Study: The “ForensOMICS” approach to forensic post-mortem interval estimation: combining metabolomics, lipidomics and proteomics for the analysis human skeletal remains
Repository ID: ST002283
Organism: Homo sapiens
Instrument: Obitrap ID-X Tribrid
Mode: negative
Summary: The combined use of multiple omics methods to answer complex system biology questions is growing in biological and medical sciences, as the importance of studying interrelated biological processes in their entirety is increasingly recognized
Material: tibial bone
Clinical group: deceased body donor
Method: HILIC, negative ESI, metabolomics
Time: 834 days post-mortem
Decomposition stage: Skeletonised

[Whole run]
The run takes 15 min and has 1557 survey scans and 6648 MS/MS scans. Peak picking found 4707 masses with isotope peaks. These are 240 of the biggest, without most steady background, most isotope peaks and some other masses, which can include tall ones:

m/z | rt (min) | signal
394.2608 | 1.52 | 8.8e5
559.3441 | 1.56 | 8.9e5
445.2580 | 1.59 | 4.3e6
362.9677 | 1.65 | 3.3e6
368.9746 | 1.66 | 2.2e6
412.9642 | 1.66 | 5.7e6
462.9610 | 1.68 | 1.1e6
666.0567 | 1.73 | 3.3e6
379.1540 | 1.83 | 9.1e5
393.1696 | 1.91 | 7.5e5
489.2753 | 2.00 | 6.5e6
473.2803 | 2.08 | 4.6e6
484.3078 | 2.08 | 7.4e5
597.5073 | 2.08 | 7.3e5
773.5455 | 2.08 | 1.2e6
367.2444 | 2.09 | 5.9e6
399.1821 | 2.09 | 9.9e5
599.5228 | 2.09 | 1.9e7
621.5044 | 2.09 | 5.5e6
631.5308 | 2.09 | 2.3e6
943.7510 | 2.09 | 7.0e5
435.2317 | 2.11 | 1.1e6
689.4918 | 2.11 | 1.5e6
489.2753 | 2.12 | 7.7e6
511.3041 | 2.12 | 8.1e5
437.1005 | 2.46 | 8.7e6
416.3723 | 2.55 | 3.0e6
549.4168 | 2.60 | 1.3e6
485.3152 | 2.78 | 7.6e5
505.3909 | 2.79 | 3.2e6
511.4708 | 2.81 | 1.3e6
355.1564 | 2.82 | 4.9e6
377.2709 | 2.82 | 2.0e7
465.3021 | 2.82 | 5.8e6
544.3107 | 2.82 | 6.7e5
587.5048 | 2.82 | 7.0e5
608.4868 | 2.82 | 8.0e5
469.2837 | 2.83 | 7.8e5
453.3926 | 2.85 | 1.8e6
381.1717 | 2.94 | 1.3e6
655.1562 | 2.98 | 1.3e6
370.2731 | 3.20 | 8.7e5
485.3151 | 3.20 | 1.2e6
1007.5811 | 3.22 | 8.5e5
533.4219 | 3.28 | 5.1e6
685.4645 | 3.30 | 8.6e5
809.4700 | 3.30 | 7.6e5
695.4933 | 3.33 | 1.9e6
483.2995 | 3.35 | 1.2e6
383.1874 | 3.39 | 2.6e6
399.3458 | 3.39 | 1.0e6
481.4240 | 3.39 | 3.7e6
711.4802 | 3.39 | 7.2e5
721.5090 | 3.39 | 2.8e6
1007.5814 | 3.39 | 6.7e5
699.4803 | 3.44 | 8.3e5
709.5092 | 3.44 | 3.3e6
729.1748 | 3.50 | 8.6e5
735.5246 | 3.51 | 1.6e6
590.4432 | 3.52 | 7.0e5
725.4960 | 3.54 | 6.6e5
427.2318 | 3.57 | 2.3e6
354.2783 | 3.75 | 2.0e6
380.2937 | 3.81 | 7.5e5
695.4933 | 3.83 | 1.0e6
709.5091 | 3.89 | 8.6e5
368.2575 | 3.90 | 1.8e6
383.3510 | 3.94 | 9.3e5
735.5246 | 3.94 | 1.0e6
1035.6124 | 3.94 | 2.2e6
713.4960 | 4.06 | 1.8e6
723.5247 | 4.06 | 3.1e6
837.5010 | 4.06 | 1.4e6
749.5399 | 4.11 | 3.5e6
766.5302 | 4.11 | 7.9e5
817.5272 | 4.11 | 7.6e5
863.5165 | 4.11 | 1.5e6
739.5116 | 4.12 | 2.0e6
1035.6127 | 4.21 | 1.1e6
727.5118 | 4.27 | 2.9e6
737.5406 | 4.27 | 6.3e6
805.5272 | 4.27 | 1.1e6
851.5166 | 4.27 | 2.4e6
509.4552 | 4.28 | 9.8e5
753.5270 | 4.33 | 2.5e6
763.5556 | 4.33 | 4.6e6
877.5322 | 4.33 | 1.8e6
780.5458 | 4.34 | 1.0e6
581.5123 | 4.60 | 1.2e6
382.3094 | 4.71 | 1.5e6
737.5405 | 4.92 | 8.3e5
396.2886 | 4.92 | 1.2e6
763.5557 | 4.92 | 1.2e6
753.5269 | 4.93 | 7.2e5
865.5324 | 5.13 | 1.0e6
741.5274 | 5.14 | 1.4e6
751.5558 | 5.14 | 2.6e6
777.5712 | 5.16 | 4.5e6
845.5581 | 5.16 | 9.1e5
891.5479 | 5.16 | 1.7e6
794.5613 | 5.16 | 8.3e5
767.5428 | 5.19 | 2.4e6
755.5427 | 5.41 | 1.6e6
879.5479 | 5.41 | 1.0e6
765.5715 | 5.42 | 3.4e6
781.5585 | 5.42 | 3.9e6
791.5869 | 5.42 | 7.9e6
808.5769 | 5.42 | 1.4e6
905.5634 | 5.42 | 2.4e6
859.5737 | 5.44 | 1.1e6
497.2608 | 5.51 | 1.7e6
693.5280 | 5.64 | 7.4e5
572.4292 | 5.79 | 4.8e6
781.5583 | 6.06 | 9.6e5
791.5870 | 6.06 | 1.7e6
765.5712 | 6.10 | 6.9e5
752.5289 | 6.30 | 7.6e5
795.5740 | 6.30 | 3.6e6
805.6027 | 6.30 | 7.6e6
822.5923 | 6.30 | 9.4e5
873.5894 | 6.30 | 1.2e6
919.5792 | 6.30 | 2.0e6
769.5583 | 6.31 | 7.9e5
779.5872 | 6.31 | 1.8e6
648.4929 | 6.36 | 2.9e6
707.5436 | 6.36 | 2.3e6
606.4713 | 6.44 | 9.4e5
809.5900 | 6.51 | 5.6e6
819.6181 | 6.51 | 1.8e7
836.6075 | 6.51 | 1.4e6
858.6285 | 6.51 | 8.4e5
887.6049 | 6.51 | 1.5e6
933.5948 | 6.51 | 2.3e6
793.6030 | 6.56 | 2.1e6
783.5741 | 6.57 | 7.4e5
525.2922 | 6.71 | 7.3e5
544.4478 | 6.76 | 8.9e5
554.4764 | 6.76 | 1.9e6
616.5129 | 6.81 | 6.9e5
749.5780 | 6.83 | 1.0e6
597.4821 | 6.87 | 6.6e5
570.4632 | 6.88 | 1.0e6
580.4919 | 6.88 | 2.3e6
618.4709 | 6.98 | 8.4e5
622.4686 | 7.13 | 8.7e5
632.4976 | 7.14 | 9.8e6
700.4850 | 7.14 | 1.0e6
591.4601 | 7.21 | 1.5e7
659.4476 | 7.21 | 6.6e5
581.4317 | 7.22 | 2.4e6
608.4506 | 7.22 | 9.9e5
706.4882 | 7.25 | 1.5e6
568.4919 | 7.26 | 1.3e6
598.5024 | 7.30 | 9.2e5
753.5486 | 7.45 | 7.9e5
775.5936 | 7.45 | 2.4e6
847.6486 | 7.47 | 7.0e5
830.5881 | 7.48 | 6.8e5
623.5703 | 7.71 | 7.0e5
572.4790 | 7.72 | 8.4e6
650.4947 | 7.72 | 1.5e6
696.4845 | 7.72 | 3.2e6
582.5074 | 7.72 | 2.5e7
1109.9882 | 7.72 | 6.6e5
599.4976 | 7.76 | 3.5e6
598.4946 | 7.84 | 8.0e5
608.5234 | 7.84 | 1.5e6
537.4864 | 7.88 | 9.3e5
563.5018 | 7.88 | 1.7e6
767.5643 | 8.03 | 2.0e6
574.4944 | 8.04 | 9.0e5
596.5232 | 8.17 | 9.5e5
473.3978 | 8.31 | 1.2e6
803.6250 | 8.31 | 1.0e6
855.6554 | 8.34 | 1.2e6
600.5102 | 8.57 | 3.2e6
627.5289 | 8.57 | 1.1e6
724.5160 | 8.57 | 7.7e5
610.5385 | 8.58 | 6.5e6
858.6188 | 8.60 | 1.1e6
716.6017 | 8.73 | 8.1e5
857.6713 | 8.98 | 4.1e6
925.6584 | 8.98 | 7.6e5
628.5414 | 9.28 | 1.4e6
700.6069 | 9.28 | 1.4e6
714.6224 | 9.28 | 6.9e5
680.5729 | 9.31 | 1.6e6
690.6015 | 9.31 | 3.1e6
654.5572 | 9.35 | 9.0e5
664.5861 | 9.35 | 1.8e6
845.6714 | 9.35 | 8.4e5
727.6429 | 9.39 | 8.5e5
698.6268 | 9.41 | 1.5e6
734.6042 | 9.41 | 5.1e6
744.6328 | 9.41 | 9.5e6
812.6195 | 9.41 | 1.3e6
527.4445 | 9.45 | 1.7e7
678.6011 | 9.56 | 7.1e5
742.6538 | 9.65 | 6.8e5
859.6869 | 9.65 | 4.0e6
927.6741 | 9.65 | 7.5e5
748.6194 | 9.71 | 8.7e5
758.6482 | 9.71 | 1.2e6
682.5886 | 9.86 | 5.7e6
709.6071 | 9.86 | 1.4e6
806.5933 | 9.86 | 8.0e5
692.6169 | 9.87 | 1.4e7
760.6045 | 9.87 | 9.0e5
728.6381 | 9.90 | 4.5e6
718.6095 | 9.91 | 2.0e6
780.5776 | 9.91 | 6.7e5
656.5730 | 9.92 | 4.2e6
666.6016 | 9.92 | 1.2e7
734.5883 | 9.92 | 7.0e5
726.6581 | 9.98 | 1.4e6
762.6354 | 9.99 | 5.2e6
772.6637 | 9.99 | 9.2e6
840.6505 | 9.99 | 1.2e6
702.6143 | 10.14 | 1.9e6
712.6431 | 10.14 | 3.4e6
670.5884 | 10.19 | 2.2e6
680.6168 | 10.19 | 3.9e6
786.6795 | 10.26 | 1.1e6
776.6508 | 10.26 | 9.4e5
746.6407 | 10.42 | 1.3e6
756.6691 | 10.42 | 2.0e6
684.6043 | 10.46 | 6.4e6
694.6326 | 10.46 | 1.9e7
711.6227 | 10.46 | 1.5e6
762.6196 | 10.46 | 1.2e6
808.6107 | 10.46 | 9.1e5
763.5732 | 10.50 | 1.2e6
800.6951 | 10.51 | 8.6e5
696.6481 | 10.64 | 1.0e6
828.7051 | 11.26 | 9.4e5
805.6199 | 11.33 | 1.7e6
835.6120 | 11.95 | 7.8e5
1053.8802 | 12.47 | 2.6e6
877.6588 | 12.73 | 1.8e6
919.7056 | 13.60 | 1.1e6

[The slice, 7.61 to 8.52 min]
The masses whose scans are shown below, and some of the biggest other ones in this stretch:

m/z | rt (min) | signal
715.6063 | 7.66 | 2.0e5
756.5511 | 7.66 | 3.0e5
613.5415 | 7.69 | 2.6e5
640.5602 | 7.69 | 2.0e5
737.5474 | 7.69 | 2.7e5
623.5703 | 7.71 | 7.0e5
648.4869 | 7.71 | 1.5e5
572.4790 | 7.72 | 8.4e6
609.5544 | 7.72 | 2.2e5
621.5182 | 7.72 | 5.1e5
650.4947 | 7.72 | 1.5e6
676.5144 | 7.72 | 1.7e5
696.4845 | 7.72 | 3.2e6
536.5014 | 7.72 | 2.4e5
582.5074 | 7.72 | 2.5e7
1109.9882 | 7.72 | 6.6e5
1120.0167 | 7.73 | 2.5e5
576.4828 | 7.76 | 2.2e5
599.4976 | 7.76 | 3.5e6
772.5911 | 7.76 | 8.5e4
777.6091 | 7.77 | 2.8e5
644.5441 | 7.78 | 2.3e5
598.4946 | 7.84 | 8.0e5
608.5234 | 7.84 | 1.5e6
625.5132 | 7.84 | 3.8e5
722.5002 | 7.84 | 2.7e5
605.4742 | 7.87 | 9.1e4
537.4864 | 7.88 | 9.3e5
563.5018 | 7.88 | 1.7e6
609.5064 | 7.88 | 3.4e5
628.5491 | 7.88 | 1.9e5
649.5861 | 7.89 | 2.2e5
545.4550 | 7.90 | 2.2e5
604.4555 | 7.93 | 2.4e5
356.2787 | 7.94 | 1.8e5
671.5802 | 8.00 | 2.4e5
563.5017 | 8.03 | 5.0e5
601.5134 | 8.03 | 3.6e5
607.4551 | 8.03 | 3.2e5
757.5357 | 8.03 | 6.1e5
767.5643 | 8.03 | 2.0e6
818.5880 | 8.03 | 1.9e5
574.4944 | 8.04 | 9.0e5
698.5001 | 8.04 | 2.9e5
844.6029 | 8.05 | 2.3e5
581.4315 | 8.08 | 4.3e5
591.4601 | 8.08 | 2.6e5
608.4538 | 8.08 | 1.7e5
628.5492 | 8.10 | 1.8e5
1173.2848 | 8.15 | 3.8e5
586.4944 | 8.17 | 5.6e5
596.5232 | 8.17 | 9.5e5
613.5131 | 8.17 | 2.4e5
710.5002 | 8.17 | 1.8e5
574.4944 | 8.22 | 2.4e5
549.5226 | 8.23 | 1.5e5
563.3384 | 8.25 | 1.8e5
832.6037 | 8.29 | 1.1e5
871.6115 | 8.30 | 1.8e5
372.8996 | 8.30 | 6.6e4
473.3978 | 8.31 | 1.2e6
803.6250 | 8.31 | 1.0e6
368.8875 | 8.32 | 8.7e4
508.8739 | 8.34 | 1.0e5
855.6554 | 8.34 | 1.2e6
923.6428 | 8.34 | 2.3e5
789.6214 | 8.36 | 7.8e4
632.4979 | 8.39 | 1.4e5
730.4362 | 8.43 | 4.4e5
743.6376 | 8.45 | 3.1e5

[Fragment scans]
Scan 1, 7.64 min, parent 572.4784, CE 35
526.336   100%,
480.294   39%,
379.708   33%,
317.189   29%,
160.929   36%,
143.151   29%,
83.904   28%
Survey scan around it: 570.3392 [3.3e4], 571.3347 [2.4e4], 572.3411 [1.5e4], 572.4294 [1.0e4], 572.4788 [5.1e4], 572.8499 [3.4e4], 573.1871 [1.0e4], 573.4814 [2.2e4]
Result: Ion formula C34H67ClNO3-; adduct and structure open. This ion alone may not settle the call. Some main peaks are unassigned, so the spectrum may be mixed. The spectrum may be mixed.

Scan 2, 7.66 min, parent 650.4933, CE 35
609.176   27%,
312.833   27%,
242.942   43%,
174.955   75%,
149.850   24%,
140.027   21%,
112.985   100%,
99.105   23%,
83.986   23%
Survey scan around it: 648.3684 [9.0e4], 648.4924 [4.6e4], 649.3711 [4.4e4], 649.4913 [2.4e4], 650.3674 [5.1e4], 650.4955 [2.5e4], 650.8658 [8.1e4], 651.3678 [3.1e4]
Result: Comes out with scan 1, and the two masses fit one molecule, C34H67NO3, as [M+Cl]- there and [M+CF3COO]- here. Going by this scan only: Ion formula C36H69NNaO7-; adduct and structure open. This ion alone may not settle the call. Some main peaks are unassigned, so the spectrum may be mixed. The spectrum may be mixed.

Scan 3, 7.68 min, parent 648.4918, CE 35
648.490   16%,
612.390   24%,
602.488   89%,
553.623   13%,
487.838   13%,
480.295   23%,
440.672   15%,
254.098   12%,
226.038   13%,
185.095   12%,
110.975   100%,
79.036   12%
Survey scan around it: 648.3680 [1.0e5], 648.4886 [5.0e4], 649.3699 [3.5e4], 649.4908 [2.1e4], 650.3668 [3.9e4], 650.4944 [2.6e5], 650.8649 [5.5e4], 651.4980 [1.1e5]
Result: Ion formula probably C36H71ClNO6-. This ion alone may not settle the call. Some main peaks are unassigned, so the spectrum may be mixed. The spectrum may be mixed.

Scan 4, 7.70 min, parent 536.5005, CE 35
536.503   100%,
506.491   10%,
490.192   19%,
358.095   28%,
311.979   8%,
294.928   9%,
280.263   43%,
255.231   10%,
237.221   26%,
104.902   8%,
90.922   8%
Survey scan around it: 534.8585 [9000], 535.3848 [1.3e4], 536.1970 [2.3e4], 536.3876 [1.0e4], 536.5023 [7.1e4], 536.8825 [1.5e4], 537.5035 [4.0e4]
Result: Comes out with scan 1, and the two masses fit one molecule, C34H67NO3, as [M+Cl]- there and [M-H]- here. So this ion is probably C34H66NO3-.
Assigned peaks:
  m/z 536.503 C34H66NO3- precursor
  m/z 506.491 C33H64NO2- (loss of CH2O)
  m/z 280.263 C18H34NO-
  m/z 255.231 C16H31O2-
  m/z 237.221 C16H29O-

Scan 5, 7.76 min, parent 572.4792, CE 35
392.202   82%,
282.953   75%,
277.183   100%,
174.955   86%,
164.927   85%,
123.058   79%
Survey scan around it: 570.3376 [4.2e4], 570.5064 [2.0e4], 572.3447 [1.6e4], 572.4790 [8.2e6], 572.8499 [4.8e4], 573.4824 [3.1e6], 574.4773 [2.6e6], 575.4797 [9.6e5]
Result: Comes out with scan 4, and together they fit one molecule, C34H67NO3, as [M-H]- there and [M+Cl]- here. The ion is then C34H67ClNO3-.

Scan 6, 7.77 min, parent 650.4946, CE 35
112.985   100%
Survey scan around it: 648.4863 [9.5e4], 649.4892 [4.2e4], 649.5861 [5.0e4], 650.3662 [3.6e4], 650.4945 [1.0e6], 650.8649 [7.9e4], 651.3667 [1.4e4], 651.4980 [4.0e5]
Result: Appears at about the same time as scan 4, and together they fit one molecule, C34H67NO3, as [M-H]- there and [M+CF3COO]- here. A weak lead: Cer 34:1;O2, C34H67NO3, [M+CF3COO]-. This ion alone may not settle the call. Confidence 0.55.
Assigned peaks:
  m/z 112.985 C2F3O2-

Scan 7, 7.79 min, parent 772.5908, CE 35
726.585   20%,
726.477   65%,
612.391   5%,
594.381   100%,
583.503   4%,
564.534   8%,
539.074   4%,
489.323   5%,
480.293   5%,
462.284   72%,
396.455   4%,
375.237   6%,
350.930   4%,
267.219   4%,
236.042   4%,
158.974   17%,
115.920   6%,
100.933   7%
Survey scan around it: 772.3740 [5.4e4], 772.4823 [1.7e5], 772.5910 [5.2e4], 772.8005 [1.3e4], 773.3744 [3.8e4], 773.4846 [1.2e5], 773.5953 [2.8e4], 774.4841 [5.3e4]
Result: Ion formula C43H82NO10-; adduct and structure open. Some main peaks are unassigned, so the spectrum may be mixed. The spectrum may be mixed.

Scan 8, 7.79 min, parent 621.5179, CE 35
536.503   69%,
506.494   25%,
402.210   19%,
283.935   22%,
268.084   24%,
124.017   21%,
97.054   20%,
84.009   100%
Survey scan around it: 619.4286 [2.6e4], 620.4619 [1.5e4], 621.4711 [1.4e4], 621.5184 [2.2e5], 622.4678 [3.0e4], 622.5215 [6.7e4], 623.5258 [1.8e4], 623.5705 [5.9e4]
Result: Formula candidates: C37H69N2O5-, score 0.19.

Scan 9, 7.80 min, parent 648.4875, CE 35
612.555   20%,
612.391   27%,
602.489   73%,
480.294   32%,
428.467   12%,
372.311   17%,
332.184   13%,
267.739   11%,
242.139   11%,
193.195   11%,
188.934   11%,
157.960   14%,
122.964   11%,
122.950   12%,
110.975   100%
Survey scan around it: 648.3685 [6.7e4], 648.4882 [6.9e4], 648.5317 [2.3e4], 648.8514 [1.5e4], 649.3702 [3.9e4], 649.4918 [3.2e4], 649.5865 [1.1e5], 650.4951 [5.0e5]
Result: Formula candidates: C35H70NO7S-, score 0.11. The spectrum may be mixed.

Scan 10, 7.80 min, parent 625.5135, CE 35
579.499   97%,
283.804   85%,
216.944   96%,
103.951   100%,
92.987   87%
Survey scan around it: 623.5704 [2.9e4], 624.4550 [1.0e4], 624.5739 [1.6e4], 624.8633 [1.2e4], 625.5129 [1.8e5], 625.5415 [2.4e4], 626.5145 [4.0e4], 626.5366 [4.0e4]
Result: Likely inorganic or metal-containing ion. Confidence 0.65.

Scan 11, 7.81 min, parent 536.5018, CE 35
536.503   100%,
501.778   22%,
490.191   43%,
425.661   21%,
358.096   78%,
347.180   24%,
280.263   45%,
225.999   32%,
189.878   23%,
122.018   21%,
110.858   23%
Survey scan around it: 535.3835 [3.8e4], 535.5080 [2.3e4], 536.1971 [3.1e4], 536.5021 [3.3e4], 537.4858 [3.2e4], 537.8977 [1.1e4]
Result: Elutes with scan 6, and together they fit one molecule, C34H67NO3, as [M+CF3COO]- there and [M-H]- here. That would make the ion C34H66NO3-.

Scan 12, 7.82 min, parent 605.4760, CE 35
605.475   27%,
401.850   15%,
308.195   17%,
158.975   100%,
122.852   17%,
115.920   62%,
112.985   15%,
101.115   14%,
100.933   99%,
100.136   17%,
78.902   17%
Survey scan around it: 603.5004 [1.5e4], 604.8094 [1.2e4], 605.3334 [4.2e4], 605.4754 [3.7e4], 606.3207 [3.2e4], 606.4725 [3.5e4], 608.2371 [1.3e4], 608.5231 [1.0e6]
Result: Ion formula C35H66NaO6-; adduct and structure open. This ion alone may not settle the call. Some main peaks are unassigned, so the spectrum may be mixed. The spectrum may be mixed.

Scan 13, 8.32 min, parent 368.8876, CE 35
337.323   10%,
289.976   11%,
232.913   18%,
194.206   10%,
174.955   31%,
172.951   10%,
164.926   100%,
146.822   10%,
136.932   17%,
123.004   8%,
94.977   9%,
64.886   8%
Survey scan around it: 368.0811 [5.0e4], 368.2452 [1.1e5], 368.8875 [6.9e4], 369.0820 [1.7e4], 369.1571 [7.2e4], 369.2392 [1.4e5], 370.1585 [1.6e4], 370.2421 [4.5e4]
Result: Likely inorganic or metal-containing ion. Confidence 0.80. The spectrum may be mixed.

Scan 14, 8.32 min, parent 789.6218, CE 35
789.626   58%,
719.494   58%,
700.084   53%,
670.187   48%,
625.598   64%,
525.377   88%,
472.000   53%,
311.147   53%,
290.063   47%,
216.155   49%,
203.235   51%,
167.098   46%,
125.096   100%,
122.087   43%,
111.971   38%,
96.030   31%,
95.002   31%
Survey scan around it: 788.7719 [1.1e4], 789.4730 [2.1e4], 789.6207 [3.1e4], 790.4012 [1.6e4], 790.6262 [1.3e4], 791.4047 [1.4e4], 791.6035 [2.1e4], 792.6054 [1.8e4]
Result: Ion formula C48H85O8-; adduct and structure open. This scan alone may not settle the call. Some main peaks are unassigned, so the spectrum may be mixed.

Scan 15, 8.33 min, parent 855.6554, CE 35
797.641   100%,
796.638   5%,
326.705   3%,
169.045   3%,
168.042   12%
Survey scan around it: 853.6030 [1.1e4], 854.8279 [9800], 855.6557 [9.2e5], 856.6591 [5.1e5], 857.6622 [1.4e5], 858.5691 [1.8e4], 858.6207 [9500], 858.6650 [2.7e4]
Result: Ion formula probably C48H92N2O8P-. This scan alone may not settle the call. Confidence 0.83.
Assigned peaks:
  m/z 797.641 C47H90O7P- (loss of CH2N2O)
  m/z 168.042 C4H11NO4P-

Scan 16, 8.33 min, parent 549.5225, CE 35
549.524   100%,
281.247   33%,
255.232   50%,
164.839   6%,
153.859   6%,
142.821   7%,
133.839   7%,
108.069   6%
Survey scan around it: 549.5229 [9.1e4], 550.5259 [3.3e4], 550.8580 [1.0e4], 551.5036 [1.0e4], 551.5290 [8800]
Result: Likely formula C36H70O3 ([M-H]-, ion C36H69O3-). This scan alone may not settle the call. Confidence 0.91.
Chance of each structure for C36H70O3 [M-H]-:
  18-hydroxyoctadecyl (Z)-octadec-9-enoate, CCCCCCCCC=CCCCCCCCC(=O)OCCCCCCCCCCCCCCCCCCO 7%
  [(Z,12R)-12-hydroxyoctadec-9-enyl] octadecanoate, CCCCCCCCCCCCCCCCCC(=O)OCCCCCCCCC=CCC(O)CCCCCC 7%
  hexadecanoyl icosanoate, CCCCCCCCCCCCCCCCCCCC(=O)OC(=O)CCCCCCCCCCCCCCC 5%
  octadecanoyl octadecanoate, CCCCCCCCCCCCCCCCCC(=O)OC(=O)CCCCCCCCCCCCCCCCC 3%
  other 78%
Assigned peaks:
  m/z 549.524 C36H69O3- precursor
  m/z 281.247 C18H33O2-
  m/z 255.232 C16H31O2-

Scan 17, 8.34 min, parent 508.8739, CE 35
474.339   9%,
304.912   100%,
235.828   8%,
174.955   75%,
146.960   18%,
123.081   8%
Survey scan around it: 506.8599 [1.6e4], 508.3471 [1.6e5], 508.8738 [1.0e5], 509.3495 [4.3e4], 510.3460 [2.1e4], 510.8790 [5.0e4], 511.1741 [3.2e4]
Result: Likely inorganic or metal-containing ion. Confidence 0.80. The spectrum may be mixed.

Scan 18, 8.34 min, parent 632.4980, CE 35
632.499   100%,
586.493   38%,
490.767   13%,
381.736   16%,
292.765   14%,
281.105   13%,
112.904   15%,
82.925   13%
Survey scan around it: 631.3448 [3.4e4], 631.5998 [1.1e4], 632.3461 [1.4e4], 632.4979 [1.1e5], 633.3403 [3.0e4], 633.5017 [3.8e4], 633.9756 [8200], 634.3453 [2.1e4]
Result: Ion formula probably C36H71ClNO5-. This ion alone may not settle the call.

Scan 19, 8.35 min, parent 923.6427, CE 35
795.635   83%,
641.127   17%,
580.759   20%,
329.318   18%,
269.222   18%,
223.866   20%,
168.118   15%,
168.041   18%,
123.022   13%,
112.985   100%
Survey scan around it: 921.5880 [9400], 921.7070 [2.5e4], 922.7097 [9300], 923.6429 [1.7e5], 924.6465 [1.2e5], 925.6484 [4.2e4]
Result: Ion formula probably C49H93N2NaO10P-. This ion alone may not settle the call. Confidence 0.73.
Assigned peaks:
  m/z 112.985 C2H2NaO4-

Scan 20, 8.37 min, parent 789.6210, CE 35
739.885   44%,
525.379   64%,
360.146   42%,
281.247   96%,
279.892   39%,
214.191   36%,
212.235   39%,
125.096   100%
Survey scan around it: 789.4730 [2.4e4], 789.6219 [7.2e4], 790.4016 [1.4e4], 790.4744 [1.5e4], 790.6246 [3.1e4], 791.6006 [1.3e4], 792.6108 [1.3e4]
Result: Ion formula probably C48H85O8-.
Assigned peaks:
  m/z 525.379 C30H53O7-
  m/z 281.247 C18H33O2-
  m/z 125.096 C8H13O-

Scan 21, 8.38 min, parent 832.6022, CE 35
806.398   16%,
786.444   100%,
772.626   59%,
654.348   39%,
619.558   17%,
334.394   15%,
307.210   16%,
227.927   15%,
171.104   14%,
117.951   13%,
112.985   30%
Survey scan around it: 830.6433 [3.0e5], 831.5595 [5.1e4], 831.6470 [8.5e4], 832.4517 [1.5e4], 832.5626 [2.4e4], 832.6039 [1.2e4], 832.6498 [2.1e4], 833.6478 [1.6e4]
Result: Ion formula C45H87NO10P-; adduct and structure open. This scan alone may not settle the call. Some main peaks are unassigned, so the spectrum may be mixed. The spectrum may be mixed.

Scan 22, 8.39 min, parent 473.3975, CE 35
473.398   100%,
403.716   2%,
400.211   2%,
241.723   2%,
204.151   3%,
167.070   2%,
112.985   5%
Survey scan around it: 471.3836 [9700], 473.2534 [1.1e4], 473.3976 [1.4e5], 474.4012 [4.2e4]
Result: Ion formula probably C31H53O3-. This scan alone may not settle the call.

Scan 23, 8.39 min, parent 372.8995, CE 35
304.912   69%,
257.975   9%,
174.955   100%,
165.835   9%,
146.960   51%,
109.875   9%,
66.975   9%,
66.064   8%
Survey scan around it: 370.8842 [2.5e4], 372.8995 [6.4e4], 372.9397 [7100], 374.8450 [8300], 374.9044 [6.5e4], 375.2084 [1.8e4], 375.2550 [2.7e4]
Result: Likely inorganic or metal-containing ion. Confidence 0.80.

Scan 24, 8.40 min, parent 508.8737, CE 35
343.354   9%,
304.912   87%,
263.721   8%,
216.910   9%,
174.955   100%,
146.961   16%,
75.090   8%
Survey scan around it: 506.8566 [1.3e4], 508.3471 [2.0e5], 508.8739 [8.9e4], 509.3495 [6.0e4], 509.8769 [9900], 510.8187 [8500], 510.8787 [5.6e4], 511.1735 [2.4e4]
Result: Likely inorganic or metal-containing ion. Confidence 0.80. The spectrum may be mixed.

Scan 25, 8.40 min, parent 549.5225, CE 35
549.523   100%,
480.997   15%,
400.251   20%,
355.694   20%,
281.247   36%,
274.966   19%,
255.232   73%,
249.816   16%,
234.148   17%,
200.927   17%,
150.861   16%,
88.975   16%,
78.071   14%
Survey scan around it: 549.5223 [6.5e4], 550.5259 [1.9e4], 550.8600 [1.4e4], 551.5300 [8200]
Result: Ion formula C36H69O3-; adduct and structure open. This scan alone may not settle the call.

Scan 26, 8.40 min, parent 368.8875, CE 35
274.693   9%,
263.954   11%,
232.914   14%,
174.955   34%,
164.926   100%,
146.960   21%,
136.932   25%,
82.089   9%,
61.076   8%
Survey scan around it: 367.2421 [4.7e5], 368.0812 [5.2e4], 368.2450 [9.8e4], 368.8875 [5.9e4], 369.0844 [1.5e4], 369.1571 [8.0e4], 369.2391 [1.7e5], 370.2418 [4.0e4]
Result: Likely inorganic or metal-containing ion. Confidence 0.80. The spectrum may be mixed.

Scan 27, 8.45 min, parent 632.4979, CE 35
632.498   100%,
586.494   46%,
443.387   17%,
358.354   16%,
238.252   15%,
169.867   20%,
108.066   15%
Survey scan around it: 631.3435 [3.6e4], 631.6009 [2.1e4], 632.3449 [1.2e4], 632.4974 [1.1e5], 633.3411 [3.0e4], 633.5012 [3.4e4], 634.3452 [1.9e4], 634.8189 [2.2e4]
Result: Ion formula probably C36H71ClNO5-. This ion alone may not settle the call. Confidence 0.52.
Assigned peaks:
  m/z 632.498 C36H71ClNO5- precursor
  m/z 586.494 C35H69ClNO3- (loss of CH2O2)
  m/z 238.252 C16H32N-
  m/z 108.066 C3H10NO3-

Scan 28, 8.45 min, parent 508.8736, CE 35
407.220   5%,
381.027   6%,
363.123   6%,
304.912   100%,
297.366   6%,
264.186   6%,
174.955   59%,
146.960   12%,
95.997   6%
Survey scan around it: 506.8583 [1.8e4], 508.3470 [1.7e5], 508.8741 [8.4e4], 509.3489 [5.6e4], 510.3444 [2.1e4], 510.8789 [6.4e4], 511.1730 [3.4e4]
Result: Likely inorganic or metal-containing ion. Confidence 0.80. The spectrum may be mixed.

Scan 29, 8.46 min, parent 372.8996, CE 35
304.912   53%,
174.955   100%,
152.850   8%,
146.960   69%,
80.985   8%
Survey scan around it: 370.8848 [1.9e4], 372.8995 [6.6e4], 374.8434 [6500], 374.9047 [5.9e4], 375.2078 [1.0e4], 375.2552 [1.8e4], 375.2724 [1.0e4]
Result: Likely inorganic or metal-containing ion. Confidence 0.80.

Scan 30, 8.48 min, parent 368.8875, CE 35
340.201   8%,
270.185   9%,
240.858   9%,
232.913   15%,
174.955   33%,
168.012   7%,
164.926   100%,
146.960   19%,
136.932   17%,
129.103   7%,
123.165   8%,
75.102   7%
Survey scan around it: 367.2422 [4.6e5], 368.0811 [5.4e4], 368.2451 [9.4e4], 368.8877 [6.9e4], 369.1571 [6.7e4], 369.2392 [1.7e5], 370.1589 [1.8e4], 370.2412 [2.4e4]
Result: Likely inorganic or metal-containing ion. Confidence 0.80. The spectrum may be mixed.

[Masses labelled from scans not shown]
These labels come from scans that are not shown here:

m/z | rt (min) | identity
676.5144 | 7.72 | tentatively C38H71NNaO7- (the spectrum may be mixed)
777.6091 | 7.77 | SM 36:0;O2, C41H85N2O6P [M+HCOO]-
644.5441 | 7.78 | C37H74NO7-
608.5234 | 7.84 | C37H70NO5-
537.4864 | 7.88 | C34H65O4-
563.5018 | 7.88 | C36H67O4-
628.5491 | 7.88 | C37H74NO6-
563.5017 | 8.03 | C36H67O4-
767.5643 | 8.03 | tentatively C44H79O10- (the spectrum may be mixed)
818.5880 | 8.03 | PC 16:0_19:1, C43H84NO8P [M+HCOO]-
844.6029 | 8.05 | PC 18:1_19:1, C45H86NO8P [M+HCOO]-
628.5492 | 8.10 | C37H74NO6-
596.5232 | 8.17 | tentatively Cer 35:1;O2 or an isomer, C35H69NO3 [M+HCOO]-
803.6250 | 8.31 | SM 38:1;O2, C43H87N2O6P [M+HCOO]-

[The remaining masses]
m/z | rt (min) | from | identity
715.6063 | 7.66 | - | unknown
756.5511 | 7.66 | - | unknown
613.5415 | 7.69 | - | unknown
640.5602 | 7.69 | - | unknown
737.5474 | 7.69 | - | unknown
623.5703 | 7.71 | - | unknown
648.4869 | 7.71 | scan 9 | unknown
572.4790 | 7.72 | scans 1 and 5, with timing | probably [M+Cl]- of the molecule that gives 650.4947 (tentatively Cer 34:1;O2)
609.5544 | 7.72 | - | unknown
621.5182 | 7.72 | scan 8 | unknown
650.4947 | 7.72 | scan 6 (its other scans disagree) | tentatively Cer 34:1;O2, C34H67NO3 [M+CF3COO]-
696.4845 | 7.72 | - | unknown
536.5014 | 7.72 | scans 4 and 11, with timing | probably [M-H]- of the molecule that gives 650.4947 (tentatively Cer 34:1;O2)
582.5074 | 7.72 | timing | probably [M+HCOO]- of the molecule that gives 650.4947 (tentatively Cer 34:1;O2)
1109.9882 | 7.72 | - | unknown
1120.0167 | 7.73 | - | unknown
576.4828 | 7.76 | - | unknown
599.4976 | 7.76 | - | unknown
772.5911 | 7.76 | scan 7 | probably C43H82NO10- (the spectrum may be mixed)
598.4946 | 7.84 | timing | probably [M+Cl]- of the molecule that gives 608.5234 (C36H69NO3)
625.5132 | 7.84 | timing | probably [M+NO3]- of the molecule that gives 608.5234 (C36H69NO3)
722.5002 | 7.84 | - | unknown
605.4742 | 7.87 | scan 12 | probably C35H66NaO6- (the spectrum may be mixed)
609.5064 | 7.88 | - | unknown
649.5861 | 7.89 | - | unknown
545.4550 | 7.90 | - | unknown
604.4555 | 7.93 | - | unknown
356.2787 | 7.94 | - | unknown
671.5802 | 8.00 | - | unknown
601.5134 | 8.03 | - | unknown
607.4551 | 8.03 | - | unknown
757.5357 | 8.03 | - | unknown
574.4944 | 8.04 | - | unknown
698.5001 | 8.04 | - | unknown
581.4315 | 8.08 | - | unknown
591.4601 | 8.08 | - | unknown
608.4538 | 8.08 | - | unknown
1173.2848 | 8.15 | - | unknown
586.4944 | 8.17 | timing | probably [M+Cl]- of the molecule that gives 596.5232 (tentatively Cer 35:1;O2 or an isomer)
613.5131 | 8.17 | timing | probably [M+NO3]- of the molecule that gives 596.5232 (tentatively Cer 35:1;O2 or an isomer)
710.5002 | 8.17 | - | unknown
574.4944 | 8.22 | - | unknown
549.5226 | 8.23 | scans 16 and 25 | probably C36H70O3 [M-H]-
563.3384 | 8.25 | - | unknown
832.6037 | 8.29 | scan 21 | probably C45H87NO10P- (the spectrum may be mixed)
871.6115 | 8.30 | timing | probably [M+HCOO+HCOONa]- of the molecule that gives 803.6250 (SM 38:1;O2)
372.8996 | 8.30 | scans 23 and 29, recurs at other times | probably an inorganic or metal-containing ion (perhaps background, or a peak's tail)
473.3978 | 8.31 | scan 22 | tentatively C31H53O3-
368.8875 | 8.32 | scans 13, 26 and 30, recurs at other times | probably an inorganic or metal-containing ion (perhaps background, or a peak's tail)
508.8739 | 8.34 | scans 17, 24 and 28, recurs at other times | probably an inorganic or metal-containing ion (perhaps background, or a peak's tail)
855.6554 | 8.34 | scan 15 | tentatively C48H92N2O8P-
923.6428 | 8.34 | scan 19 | tentatively C49H93N2NaO10P-
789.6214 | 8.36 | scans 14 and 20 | probably C48H85O8- (the spectrum may be mixed)
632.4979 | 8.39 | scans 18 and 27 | tentatively C36H71ClNO5-
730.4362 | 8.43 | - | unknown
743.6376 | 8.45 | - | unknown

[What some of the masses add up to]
- At 7.72 min, 4 masses probably come from one molecule, tentatively Cer 34:1;O2 (C34H67NO3): 650.4947 [M+CF3COO]-, 536.5014 [M-H]-, 582.5074 [M+HCOO]- and 572.4790 [M+Cl]-.
- At 7.84 min, 3 masses probably come from one molecule, C36H69NO3: 608.5234 [M+HCOO]-, 598.4946 [M+Cl]- and 625.5132 [M+NO3]-.
- At 8.17 min, 3 masses probably come from one molecule, tentatively Cer 35:1;O2 or an isomer (C35H69NO3): 596.5232 [M+HCOO]-, 586.4944 [M+Cl]- and 613.5131 [M+NO3]-.
- At 8.31 min, 2 masses probably come from one molecule, SM 38:1;O2 (C43H87N2O6P): 803.6250 [M+HCOO]- and 871.6115 [M+HCOO+HCOONa]-.